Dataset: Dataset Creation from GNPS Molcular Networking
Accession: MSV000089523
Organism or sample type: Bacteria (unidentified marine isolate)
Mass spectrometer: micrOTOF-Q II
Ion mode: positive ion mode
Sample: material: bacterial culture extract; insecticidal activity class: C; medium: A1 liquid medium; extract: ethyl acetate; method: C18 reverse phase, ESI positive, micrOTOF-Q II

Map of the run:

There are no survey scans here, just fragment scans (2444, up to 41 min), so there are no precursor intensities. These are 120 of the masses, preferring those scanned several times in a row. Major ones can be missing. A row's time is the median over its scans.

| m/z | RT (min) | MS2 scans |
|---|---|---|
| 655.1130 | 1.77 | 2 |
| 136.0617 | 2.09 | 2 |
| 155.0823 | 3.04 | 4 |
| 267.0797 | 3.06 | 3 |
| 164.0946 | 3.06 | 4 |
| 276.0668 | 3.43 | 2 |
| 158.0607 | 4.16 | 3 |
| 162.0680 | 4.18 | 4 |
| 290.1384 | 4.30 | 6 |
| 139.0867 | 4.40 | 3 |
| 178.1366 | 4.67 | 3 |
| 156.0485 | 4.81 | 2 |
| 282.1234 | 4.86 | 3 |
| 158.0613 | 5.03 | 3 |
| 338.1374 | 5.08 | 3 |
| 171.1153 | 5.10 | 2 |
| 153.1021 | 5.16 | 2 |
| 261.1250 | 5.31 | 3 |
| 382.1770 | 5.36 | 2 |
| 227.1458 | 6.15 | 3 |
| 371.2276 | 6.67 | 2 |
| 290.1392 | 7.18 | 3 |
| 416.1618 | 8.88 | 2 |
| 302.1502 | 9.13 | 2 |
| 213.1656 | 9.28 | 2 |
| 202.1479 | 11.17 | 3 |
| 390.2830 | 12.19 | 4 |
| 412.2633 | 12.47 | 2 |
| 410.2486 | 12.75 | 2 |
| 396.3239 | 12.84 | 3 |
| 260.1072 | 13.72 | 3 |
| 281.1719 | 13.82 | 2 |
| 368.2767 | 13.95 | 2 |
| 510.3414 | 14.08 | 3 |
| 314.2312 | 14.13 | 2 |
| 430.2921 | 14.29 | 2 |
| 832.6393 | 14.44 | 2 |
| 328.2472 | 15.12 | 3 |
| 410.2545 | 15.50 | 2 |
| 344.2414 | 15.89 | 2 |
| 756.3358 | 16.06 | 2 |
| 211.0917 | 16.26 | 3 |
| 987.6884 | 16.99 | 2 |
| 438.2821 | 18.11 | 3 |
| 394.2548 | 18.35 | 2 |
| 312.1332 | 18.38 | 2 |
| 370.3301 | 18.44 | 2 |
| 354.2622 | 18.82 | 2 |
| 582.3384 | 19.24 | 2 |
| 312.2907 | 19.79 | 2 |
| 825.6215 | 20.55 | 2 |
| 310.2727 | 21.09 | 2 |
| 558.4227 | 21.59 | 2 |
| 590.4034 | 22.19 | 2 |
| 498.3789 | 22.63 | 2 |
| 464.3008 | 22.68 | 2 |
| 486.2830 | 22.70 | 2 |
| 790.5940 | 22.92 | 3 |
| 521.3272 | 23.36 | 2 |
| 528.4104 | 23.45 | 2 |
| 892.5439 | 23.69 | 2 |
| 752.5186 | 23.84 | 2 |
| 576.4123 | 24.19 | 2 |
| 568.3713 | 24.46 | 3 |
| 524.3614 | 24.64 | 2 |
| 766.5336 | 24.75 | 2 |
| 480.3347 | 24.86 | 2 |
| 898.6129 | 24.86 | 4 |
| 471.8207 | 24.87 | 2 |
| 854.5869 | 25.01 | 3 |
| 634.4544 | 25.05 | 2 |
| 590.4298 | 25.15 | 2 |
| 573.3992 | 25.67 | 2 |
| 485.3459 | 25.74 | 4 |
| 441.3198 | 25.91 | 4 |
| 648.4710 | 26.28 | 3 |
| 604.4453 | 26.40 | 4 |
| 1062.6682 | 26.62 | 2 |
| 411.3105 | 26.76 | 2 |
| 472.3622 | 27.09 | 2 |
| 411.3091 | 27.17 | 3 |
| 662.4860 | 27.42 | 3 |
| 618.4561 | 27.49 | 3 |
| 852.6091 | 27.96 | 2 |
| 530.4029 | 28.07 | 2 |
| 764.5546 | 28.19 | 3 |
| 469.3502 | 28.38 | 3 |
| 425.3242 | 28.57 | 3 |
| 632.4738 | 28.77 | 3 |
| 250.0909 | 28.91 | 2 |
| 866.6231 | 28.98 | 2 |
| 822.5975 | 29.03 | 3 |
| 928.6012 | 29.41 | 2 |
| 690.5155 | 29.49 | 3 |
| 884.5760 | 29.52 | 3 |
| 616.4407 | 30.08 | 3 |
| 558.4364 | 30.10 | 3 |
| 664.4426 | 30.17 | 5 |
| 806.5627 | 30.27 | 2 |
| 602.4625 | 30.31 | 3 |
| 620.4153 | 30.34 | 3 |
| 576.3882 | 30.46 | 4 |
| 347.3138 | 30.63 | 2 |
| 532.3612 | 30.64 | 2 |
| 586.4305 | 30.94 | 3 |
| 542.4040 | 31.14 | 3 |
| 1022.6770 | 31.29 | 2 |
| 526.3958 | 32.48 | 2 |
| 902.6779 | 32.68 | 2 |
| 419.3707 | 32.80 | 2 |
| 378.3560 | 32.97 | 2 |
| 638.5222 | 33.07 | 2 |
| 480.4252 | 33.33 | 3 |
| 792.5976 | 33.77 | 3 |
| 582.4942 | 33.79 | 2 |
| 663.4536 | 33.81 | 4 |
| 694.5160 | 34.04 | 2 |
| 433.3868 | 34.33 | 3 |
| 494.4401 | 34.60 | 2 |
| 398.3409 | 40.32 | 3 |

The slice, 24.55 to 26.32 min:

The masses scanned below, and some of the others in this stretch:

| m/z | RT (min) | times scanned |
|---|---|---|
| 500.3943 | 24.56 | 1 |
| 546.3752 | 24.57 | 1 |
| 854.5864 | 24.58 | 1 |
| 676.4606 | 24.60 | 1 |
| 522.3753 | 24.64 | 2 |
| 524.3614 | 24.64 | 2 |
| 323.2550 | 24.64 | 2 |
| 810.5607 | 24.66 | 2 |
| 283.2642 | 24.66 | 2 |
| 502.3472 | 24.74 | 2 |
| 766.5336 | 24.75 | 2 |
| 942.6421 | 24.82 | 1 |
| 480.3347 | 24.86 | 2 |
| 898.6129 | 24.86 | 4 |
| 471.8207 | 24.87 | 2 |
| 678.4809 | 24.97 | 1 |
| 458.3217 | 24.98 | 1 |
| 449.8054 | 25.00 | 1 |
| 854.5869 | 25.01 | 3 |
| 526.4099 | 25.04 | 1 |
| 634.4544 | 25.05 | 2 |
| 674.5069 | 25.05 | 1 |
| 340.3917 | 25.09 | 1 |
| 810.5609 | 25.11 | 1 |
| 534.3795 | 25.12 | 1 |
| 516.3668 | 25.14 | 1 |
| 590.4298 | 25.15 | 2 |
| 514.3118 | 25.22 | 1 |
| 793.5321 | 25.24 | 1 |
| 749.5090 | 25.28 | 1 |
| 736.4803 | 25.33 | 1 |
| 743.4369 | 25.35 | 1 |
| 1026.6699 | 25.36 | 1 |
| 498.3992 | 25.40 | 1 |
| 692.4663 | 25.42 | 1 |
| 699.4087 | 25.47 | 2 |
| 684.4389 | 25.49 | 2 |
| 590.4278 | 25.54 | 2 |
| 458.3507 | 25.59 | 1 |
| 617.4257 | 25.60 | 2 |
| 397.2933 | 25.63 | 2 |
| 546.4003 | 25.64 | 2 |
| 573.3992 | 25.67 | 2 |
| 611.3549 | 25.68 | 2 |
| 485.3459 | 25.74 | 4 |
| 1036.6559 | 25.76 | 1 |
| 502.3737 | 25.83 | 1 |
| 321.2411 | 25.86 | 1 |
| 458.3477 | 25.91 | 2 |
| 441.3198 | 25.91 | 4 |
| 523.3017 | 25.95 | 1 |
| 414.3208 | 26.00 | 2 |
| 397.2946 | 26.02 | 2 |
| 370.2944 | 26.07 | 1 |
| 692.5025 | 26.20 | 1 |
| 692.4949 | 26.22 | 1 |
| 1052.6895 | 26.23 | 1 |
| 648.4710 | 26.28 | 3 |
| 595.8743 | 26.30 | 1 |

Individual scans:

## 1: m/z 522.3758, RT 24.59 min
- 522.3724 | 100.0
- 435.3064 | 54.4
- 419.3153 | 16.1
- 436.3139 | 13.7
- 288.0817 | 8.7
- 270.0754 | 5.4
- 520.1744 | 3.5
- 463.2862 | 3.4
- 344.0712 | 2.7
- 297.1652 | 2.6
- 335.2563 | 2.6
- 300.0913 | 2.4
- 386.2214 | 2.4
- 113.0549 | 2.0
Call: Candidate ion formulas, none certain: C30H52NO6+, score 0.14.

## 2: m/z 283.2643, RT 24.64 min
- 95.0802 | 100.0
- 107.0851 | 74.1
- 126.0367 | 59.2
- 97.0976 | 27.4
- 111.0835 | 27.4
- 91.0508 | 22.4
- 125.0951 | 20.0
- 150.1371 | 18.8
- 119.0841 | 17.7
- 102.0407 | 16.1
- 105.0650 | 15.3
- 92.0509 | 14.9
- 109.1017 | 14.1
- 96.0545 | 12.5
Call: C18H35O2+; most likely C18H34O2 as [M+H]+. No structure assigned. Some main peaks are unassigned, so the spectrum may be mixed.

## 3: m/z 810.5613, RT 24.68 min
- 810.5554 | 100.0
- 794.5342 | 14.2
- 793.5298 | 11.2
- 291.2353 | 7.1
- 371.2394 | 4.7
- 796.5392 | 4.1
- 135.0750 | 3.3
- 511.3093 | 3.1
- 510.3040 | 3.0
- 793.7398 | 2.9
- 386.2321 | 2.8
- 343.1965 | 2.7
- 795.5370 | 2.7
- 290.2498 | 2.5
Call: C41H80NO14+; most likely C41H76O14 as [M+NH4]+. No structure assigned. A better scan would help confirm this.
Chance of each structure for C41H76O14 [M+NH4]+: CCCCCCCCCc1ccc(OCCOCCOCCOCCOCCOCCOCCOCCOCCOCCOCCOCCOCCO)cc1: 0.37; CCC(C)CCC(CC)c1ccc(OCCOCCOCCOCCOCCOCCOCCOCCOCCOCCOCCOCCOCCO)cc1: 0.03; not listed: 0.60
Peak formulas, by exact mass: m/z 290.2498 C19H32NO+; m/z 343.1965 C14H31O9+; m/z 511.3093 C24H47O11+; m/z 793.5298 C41H77O14+ (NH3 lost); m/z 810.5554 C41H80NO14+ precursor

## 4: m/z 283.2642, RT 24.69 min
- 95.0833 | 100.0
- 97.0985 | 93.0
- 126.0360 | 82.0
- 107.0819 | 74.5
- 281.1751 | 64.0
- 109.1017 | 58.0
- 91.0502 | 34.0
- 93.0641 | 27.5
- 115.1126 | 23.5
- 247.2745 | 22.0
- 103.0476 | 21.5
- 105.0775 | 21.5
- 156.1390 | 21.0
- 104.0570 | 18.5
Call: Ion formula probably C18H35O2+. Some main peaks are unassigned, so the spectrum may be mixed.

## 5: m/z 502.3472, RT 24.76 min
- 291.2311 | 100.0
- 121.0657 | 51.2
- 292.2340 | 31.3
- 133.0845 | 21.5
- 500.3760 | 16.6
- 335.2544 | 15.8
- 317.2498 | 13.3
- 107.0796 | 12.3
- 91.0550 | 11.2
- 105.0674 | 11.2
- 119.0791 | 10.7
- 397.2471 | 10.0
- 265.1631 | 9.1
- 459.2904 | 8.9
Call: Low-mass fragments fit 119.0791 C4H11N2O2+, 107.0796 C3H11N2O2+.

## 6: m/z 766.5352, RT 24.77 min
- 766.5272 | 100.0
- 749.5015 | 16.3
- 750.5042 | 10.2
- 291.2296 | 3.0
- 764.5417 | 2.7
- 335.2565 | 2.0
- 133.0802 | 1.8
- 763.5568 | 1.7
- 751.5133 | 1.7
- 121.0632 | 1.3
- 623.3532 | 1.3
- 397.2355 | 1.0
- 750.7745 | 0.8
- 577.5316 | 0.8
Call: Ion formula probably C39H76NO13+.
Peak formulas, by exact mass: m/z 121.0632 C8H9O+; m/z 291.2296 C19H31O2+; m/z 335.2565 C21H35O3+; m/z 397.2355 C25H33O4+; m/z 749.5015 C39H73O13+ (NH3 lost); m/z 750.5042 C38H72NO13+ (CH4 lost); m/z 766.5272 C39H76NO13+ precursor

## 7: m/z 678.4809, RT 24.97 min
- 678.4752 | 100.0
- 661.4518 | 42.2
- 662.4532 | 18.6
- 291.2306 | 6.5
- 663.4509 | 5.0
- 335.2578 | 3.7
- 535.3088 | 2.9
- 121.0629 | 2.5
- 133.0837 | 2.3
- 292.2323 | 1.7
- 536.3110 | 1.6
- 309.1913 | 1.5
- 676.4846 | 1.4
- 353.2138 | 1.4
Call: C35H68NO11+; most likely C35H64O11 as [M+NH4]+. No structure assigned.
Chance of each structure for C35H64O11 [M+NH4]+: CCCCCCCCCc1ccc(OCCOCCOCCOCCOCCOCCOCCOCCOCCOCCO)cc1: 0.49; CC(C)CCCCCCc1ccc(OCCOCCOCCOCCOCCOCCOCCOCCOCCOCCO)cc1: 0.04; CCCCCCCCCc1ccccc1OCCOCCOCCOCCOCCOCCOCCOCCOCCOCCO: 0.04; CC(C)C(C)CC(C)(C)c1ccc(OCCOCCOCCOCCOCCOCCOCCOCCOCCOCCO)cc1: 0.04; CCCCCCC(C)(C)c1ccc(OCCOCCOCCOCCOCCOCCOCCOCCOCCOCCO)cc1: 0.04; not listed: 0.35
Peak formulas, by exact mass: m/z 121.0629 C8H9O+; m/z 133.0837 C6H13O3+; m/z 291.2306 C19H31O2+; m/z 335.2578 C21H35O3+; m/z 535.3088 C26H47O11+ (C9H21N lost); m/z 661.4518 C35H65O11+ (NH3 lost); m/z 678.4752 C35H68NO11+ precursor

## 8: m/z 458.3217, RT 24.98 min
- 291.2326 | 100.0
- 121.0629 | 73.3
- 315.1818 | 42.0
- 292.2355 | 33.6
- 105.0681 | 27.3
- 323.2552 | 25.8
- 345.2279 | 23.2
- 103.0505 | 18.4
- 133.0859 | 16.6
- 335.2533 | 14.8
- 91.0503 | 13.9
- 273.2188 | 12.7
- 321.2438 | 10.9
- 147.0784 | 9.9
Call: Candidate ion formulas, none certain: C23H44N3O6+, score 0.10.

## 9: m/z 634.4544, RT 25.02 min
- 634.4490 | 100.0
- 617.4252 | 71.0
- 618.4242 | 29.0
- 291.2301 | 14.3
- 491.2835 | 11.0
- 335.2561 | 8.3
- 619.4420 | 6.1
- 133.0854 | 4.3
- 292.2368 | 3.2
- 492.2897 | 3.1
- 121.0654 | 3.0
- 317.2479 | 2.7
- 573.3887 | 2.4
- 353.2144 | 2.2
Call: Ion formula C33H64NO10+; adduct and structure open.
Peak formulas, by exact mass: m/z 121.0654 C8H9O+; m/z 133.0854 C6H13O3+; m/z 291.2301 C19H31O2+; m/z 335.2561 C21H35O3+; m/z 491.2835 C24H43O10+ (C9H21N lost); m/z 617.4252 C33H61O10+ (NH3 lost); m/z 618.4242 C32H60NO10+ (CH4 lost); m/z 634.4490 C33H64NO10+ precursor

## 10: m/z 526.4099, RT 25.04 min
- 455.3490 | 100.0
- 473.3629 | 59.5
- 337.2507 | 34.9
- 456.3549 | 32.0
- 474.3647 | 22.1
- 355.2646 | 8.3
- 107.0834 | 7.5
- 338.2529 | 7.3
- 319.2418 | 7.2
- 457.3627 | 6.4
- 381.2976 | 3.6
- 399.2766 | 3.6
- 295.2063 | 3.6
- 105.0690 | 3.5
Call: C30H56NO6+; most likely C30H52O6 as [M+NH4]+. No structure assigned.
Peak formulas, by exact mass: m/z 107.0834 C8H11+; m/z 455.3490 C30H47O3+; m/z 473.3629 C30H49O4+ (2 H2O + NH3 lost)

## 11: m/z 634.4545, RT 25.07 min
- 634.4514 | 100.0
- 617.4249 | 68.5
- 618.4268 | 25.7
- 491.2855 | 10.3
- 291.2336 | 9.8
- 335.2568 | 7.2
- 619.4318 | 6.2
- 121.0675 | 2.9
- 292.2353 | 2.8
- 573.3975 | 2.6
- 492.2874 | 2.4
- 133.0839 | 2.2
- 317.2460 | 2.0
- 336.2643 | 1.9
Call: [M+NH4]+ of C33H60O10; best candidate, uncertain: Nonoxynol-9, CCCCCCCCCc1ccc(OCCOCCOCCOCCOCCOCCOCCOCCOCCO)cc1.
Chance of each structure for C33H60O10 [M+NH4]+: Nonoxynol-9, CCCCCCCCCc1ccc(OCCOCCOCCOCCOCCOCCOCCOCCOCCO)cc1: 0.53; CCC(C)CCC(CC)c1ccc(OCCOCCOCCOCCOCCOCCOCCOCCOCCO)cc1: 0.08; CCC(C)CC(C)(CC)c1ccc(OCCOCCOCCOCCOCCOCCOCCOCCOCCO)cc1: 0.07; CCCCCCC(C)(C)c1ccc(OCCOCCOCCOCCOCCOCCOCCOCCOCCO)cc1: 0.03; not listed: 0.29
Peak formulas, by exact mass: m/z 291.2336 C19H31O2+; m/z 335.2568 C21H35O3+; m/z 491.2855 C24H43O10+ (C9H21N lost); m/z 617.4249 C33H61O10+ (NH3 lost); m/z 634.4514 C33H64NO10+ precursor

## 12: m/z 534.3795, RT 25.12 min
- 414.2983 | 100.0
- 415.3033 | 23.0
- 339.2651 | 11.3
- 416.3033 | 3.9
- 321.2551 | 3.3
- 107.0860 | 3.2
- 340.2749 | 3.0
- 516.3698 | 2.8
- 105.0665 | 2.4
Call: C31H52NO6+; most likely C31H51NO6 as [M+H]+. No structure assigned.
Chance of each structure for C31H51NO6 [M+H]+: CC(C)CC(=O)OC1CCC2(C)C(C1)CC(O)C1C2CCC2(C)C(C(C)CCC(=O)NCC(=O)O)CCC12 (in silico): 0.08; CCC(C)C(=O)OC1CCC2(C)C(CCC3C2CC(O)C2(C)C(C(C)CCC(=O)NCC(=O)O)CCC32)C1: 0.05; CC(C)CC(=O)OC1CCC2(C)C(CCC3C2CC(O)C2(C)C(C(C)CCC(=O)NCC(=O)O)CCC32)C1 (in silico): 0.03; not listed: 0.84
Peak formulas, by exact mass: m/z 339.2651 C24H35O+ (C7H17NO5 lost); m/z 414.2983 C26H40NO3+ (C5H12O3 lost)

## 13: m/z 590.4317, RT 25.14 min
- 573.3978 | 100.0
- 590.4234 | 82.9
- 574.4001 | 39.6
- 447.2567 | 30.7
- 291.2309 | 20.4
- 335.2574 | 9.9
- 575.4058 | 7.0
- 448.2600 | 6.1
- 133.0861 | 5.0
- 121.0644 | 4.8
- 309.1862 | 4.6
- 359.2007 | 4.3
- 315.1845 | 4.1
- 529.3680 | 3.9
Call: Ion formula probably C31H60NO9+.
Chance of each structure for C31H56O9 [M+NH4]+: CCCCCCCCCc1ccc(OCCOCCOCCOCCOCCOCCOCCOCCO)cc1: 0.13; CCCCCCC(C)(C)c1ccc(OCCOCCOCCOCCOCCOCCOCCOCCO)cc1: 0.07; not listed: 0.80
Peak formulas, by exact mass: m/z 121.0644 C8H9O+; m/z 291.2309 C19H31O2+; m/z 359.2007 C18H31O7+; m/z 447.2567 C22H39O9+ (C9H21N lost); m/z 573.3978 C31H57O9+ (NH3 lost); m/z 590.4234 C31H60NO9+ precursor

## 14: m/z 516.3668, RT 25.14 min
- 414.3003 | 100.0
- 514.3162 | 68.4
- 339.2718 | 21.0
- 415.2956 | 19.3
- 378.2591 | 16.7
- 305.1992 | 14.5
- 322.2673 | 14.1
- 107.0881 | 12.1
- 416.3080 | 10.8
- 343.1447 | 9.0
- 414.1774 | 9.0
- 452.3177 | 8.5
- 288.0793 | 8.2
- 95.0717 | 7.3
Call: Elutes with scan 12, and together they fit one molecule, C31H51NO6, as [M+H]+ there and [M+H-H2O]+ here. So this ion is probably C31H50NO5+.
Peak formulas, by exact mass: m/z 378.2591 C22H36NO4+ (C9H14O lost); m/z 414.3003 C26H40NO3+ (C5H10O2 lost); m/z 415.2956 C30H39O+; m/z 452.3177 C29H42NO3+

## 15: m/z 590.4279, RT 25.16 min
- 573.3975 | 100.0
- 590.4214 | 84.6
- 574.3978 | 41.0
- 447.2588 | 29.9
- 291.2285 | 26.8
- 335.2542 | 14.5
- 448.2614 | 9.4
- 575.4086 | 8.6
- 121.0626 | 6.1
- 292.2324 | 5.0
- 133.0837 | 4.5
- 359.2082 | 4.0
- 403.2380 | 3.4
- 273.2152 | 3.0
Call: Ion formula probably C31H60NO9+.
Peak formulas, by exact mass: m/z 121.0626 C8H9O+; m/z 291.2285 C19H31O2+; m/z 447.2588 C22H39O9+ (C9H21N lost); m/z 573.3975 C31H57O9+ (NH3 lost); m/z 590.4214 C31H60NO9+ precursor

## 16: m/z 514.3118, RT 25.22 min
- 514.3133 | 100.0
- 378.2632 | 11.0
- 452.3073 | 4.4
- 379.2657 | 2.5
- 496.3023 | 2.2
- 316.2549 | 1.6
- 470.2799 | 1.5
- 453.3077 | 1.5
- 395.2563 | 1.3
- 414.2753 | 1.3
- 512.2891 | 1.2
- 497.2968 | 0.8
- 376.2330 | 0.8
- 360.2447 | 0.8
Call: Candidate ion formulas, none certain: C25H44N3O8+, score 0.28. Mass differences fit H2O to 496.3023.

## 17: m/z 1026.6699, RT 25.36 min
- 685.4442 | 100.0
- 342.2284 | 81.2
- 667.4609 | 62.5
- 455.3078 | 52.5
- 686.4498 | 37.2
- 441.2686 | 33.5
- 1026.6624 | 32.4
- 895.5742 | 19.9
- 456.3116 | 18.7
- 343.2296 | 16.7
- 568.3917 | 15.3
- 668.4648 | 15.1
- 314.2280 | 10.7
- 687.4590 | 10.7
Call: C51H92N7O14+; most likely C51H91N7O14 as [M+H]+. No structure assigned. Likely class: Carboxylic acids and derivatives.
Chance of each structure for C51H91N7O14 [M+H]+: CC(C)CCCCCCCC(O)CC(=O)NC(CCC(=O)O)C(=O)NC(CC(C)C)C(=O)NC(CC(C)C)C(=O)NC(C(=O)NC(CC(=O)O)C(=O)NC(CC(C)C)C(=O)NC(CC(C)C)C(=O)O)C(C)C: 0.30; not listed: 0.70

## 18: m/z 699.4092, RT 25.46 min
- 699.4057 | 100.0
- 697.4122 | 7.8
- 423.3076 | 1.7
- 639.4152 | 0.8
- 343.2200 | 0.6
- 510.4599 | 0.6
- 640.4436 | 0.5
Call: Ion formula probably C38H60NaO10+. A better scan would help confirm this.

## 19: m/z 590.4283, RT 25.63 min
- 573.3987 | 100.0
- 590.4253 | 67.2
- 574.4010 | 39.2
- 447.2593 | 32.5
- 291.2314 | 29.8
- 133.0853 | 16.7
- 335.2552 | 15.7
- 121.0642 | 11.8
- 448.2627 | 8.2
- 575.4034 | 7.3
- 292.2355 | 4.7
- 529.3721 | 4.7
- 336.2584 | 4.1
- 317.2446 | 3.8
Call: Ion formula probably C31H60NO9+.
Chance of each structure for C31H56O9 [M+NH4]+: CCCCCCCCCc1ccc(OCCOCCOCCOCCOCCOCCOCCOCCO)cc1: 0.13; CCCCCCC(C)(C)c1ccc(OCCOCCOCCOCCOCCOCCOCCOCCO)cc1: 0.07; not listed: 0.80
Peak formulas, by exact mass: m/z 121.0642 C8H9O+; m/z 291.2314 C19H31O2+; m/z 447.2593 C22H39O9+ (C9H21N lost); m/z 529.3721 C29H53O8+ (C2H7NO lost); m/z 573.3987 C31H57O9+ (NH3 lost); m/z 590.4253 C31H60NO9+ precursor

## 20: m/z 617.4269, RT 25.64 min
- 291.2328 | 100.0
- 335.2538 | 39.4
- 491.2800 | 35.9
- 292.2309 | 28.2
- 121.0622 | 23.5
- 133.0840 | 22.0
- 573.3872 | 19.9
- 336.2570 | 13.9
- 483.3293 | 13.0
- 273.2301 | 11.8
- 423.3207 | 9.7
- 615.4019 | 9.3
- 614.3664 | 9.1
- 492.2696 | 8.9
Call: [M+H]+ of C33H60O10; best candidate, uncertain: Nonoxynol-9, CCCCCCCCCc1ccc(OCCOCCOCCOCCOCCOCCOCCOCCOCCO)cc1.
Chance of each structure for C33H60O10 [M+H]+: Nonoxynol-9, CCCCCCCCCc1ccc(OCCOCCOCCOCCOCCOCCOCCOCCOCCO)cc1: 0.61; not listed: 0.39
Peak formulas, by exact mass: m/z 133.0840 C6H13O3+; m/z 291.2328 C19H31O2+; m/z 335.2538 C21H35O3+; m/z 483.3293 C27H47O7+ (C6H14O3 lost); m/z 491.2800 C24H43O10+ (C9H18 lost)

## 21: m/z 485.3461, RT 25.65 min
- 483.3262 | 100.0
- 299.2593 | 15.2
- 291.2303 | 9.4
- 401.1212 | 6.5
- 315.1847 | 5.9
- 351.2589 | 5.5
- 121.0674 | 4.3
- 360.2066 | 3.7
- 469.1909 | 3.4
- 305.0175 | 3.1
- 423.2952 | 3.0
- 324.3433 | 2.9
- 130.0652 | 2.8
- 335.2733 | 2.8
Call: Ion formula probably C27H49O7+. Another ion of the same compound would help confirm this. Some main peaks are unassigned, so the spectrum may be mixed.

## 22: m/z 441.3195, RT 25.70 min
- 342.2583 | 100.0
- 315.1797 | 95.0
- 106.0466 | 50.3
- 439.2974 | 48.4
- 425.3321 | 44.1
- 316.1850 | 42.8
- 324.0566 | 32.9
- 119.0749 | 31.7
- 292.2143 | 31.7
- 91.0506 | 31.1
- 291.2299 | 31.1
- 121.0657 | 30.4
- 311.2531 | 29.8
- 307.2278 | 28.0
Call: Ion formula probably C25H45O6+. Another ion of the same compound would help confirm this.

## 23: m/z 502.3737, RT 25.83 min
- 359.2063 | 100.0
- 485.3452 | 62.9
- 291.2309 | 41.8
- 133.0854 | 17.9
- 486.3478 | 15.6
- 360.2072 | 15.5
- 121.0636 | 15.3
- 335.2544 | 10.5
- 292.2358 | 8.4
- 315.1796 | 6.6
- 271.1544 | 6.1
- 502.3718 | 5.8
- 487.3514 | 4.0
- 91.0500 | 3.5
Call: C27H52NO7+; most likely C27H48O7 as [M+NH4]+. No structure assigned.
Chance of each structure for C27H48O7 [M+NH4]+: CCCCCCC(C)(C)c1ccc(OCCOCCOCCOCCOCCOCCO)cc1: 0.16; CCCCCCCCCc1ccc(OCCOCCOCCOCCOCCOCCO)cc1: 0.04; not listed: 0.80
Peak formulas, by exact mass: m/z 121.0636 C8H9O+; m/z 271.1544 C14H23O5+; m/z 315.1796 C16H27O6+ (C11H25NO lost); m/z 359.2063 C18H31O7+ (C9H21N lost); m/z 485.3452 C27H49O7+ (NH3 lost); m/z 502.3718 C27H52NO7+ precursor

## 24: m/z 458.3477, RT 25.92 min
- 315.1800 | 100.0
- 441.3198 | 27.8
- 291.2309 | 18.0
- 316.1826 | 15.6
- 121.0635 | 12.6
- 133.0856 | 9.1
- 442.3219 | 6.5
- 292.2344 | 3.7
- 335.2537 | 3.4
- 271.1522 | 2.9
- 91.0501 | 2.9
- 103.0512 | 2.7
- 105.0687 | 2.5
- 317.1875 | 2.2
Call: C25H48NO6+; most likely C25H44O6 as [M+NH4]+. No structure assigned.
Chance of each structure for C25H44O6 [M+NH4]+: CCCCCCC(C)(C)c1ccc(OCCOCCOCCOCCOCCO)cc1: 0.26; CCCCCCCCCc1ccc(OCCOCCOCCOCCOCCO)cc1: 0.11; CCCCCC(C)(CC)c1ccc(OCCOCCOCCOCCOCCO)cc1: 0.04; not listed: 0.59
Peak formulas, by exact mass: m/z 121.0635 C8H9O+; m/z 315.1800 C16H27O6+ (C9H21N lost); m/z 441.3198 C25H45O6+ (NH3 lost)

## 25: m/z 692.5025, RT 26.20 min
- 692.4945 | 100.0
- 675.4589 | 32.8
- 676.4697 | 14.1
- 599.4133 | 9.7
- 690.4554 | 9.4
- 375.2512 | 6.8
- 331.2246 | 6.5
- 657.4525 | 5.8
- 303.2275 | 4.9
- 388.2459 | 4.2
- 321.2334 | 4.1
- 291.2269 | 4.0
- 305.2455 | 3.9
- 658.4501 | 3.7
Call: Ion formula probably C36H70NO11+. A better scan would help confirm this.
Peak formulas, by exact mass: m/z 303.2275 C20H31O2+; m/z 305.2455 C20H33O2+; m/z 331.2246 C21H31O3+; m/z 375.2512 C23H35O4+; m/z 599.4133 C33H59O9+; m/z 657.4525 C36H65O10+ (H2O + NH3 lost); m/z 658.4501 C35H64NO10+; m/z 675.4589 C36H67O11+ (NH3 lost); m/z 692.4945 C36H70NO11+ precursor

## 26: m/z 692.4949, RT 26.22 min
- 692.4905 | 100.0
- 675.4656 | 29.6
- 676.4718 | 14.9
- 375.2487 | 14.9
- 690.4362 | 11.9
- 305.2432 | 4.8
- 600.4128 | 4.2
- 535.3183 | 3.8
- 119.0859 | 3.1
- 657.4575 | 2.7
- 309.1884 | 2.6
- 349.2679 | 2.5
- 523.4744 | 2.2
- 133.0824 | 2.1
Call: C36H70NO11+; most likely C36H66O11 as [M+NH4]+. No structure assigned. A better scan would help confirm this.
Chance of each structure for C36H66O11 [M+NH4]+: CCCCCCCCCCc1ccc(OCCOCCOCCOCCOCCOCCOCCOCCOCCOCCO)cc1 (in silico): 0.11; not listed: 0.89
Peak formulas, by exact mass: m/z 119.0859 C9H11+; m/z 305.2432 C20H33O2+; m/z 309.1884 C14H29O7+; m/z 349.2679 C22H37O3+; m/z 375.2487 C23H35O4+; m/z 523.4744 C33H63O4+ (C3H7NO7 lost); m/z 657.4575 C36H65O10+ (H2O + NH3 lost); m/z 675.4656 C36H67O11+ (NH3 lost); m/z 692.4905 C36H70NO11+ precursor

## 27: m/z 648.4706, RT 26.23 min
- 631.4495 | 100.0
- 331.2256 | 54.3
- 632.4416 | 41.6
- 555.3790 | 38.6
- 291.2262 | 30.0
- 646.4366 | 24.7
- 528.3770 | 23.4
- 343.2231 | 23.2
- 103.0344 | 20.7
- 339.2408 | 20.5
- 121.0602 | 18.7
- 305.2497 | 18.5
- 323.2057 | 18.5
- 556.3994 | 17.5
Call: Ion formula C34H66NO10+; adduct and structure open. A better scan would help confirm this.
Peak formulas, by exact mass: m/z 305.2497 C20H33O2+; m/z 323.2057 C15H31O7+; m/z 331.2256 C21H31O3+; m/z 343.2231 C22H31O3+; m/z 556.3994 C27H58NO10+ (C7H8 lost)

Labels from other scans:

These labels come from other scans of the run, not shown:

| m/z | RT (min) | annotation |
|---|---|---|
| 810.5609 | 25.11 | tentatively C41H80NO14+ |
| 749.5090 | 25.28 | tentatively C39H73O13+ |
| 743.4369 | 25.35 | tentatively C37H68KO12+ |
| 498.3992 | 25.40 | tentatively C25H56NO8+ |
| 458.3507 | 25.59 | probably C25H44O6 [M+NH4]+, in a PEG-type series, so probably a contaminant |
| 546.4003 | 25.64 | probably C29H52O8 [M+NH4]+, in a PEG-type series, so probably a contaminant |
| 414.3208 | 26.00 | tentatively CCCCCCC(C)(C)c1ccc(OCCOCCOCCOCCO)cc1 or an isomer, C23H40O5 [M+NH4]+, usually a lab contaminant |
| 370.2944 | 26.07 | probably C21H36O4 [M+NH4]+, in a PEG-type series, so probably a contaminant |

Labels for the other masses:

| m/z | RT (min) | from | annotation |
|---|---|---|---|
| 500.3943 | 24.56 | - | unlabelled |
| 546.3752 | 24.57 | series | likely an ethoxylated polymer, one of a series with steps of C2H4O |
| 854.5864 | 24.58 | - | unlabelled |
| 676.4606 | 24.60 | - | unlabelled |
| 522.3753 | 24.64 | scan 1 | unlabelled |
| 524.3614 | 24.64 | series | likely an ethoxylated polymer, one of a series with steps of C2H4O |
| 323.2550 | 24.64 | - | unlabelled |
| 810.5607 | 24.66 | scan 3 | probably C41H76O14 [M+NH4]+ |
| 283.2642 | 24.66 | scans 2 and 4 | probably C18H34O2 [M+H]+ (the spectrum may be mixed) |
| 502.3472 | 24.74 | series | likely an ethoxylated polymer, one of a series with steps of C2H4O |
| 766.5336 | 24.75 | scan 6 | tentatively C39H76NO13+ |
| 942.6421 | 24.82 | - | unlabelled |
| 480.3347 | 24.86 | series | likely an ethoxylated polymer, one of a series with steps of C2H4O |
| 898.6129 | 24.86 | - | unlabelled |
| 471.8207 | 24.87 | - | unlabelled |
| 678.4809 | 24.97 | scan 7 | probably C35H64O11 [M+NH4]+, in a PEG-type series, so probably a contaminant |
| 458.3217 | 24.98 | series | likely an ethoxylated polymer, one of a series with steps of C2H4O |
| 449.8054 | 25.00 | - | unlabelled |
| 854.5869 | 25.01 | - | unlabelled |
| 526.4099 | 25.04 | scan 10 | probably C30H52O6 [M+NH4]+ |
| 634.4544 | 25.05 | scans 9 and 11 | tentatively Nonoxynol-9, C33H60O10 [M+NH4]+, usually a lab contaminant |
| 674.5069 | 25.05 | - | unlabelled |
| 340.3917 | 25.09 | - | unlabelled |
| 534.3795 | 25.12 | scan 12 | probably C31H51NO6 [M+H]+ |
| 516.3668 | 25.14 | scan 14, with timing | probably [M+H-H2O]+ of the molecule that gives 534.3795 (C31H51NO6) |
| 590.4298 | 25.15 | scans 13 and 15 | tentatively C31H60NO9+, in a PEG-type series, so probably a contaminant |
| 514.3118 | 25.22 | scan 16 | unlabelled |
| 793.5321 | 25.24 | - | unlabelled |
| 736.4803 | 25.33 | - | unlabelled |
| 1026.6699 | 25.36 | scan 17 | probably C51H91N7O14 [M+H]+ |
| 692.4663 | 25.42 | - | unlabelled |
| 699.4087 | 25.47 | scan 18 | tentatively C38H60NaO10+ |
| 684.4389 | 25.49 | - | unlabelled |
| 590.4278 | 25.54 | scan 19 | tentatively C31H60NO9+, in a PEG-type series, so probably a contaminant |
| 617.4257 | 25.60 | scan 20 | tentatively Nonoxynol-9, C33H60O10 [M+H]+, usually a lab contaminant |
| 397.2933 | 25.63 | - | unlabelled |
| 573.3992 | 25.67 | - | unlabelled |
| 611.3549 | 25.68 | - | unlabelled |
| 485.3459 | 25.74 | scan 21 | tentatively C27H49O7+ (the spectrum may be mixed) |
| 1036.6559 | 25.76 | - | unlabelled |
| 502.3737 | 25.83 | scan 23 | probably C27H48O7 [M+NH4]+, in a PEG-type series, so probably a contaminant |
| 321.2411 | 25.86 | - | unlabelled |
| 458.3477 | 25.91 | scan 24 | probably C25H44O6 [M+NH4]+, in a PEG-type series, so probably a contaminant |
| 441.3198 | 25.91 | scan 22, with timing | probably [M+H]+ of the molecule that gives 458.3477 (C25H44O6), in a PEG-type series, so probably a contaminant |
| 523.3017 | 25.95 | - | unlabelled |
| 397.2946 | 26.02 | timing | probably [M+H]+ of the molecule that gives 414.3208 (tentatively CCCCCCC(C)(C)c1ccc(OCCOCCOCCOCCO)cc1 or an isomer), usually a lab contaminant |
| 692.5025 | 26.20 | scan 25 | tentatively C36H70NO11+ |
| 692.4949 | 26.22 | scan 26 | probably C36H66O11 [M+NH4]+, in a PEG-type series, so probably a contaminant |
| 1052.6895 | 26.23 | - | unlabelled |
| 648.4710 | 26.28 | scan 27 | probably C34H66NO10+, in a PEG-type series, so probably a contaminant |
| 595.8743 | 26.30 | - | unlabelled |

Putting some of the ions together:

- At 25.12 min, 2 masses probably come from one molecule, C31H51NO6: 534.3795 [M+H]+ and 516.3668 [M+H-H2O]+.
- At 25.91 min, 2 masses probably come from one molecule, C25H44O6, in a PEG-type series, so probably a contaminant: 458.3477 [M+NH4]+ and 441.3198 [M+H]+.
- At 26.00 min, 2 masses probably come from one molecule, tentatively CCCCCCC(C)(C)c1ccc(OCCOCCOCCOCCO)cc1 or an isomer (C23H40O5), usually a lab contaminant: 414.3208 [M+NH4]+ and 397.2946 [M+H]+.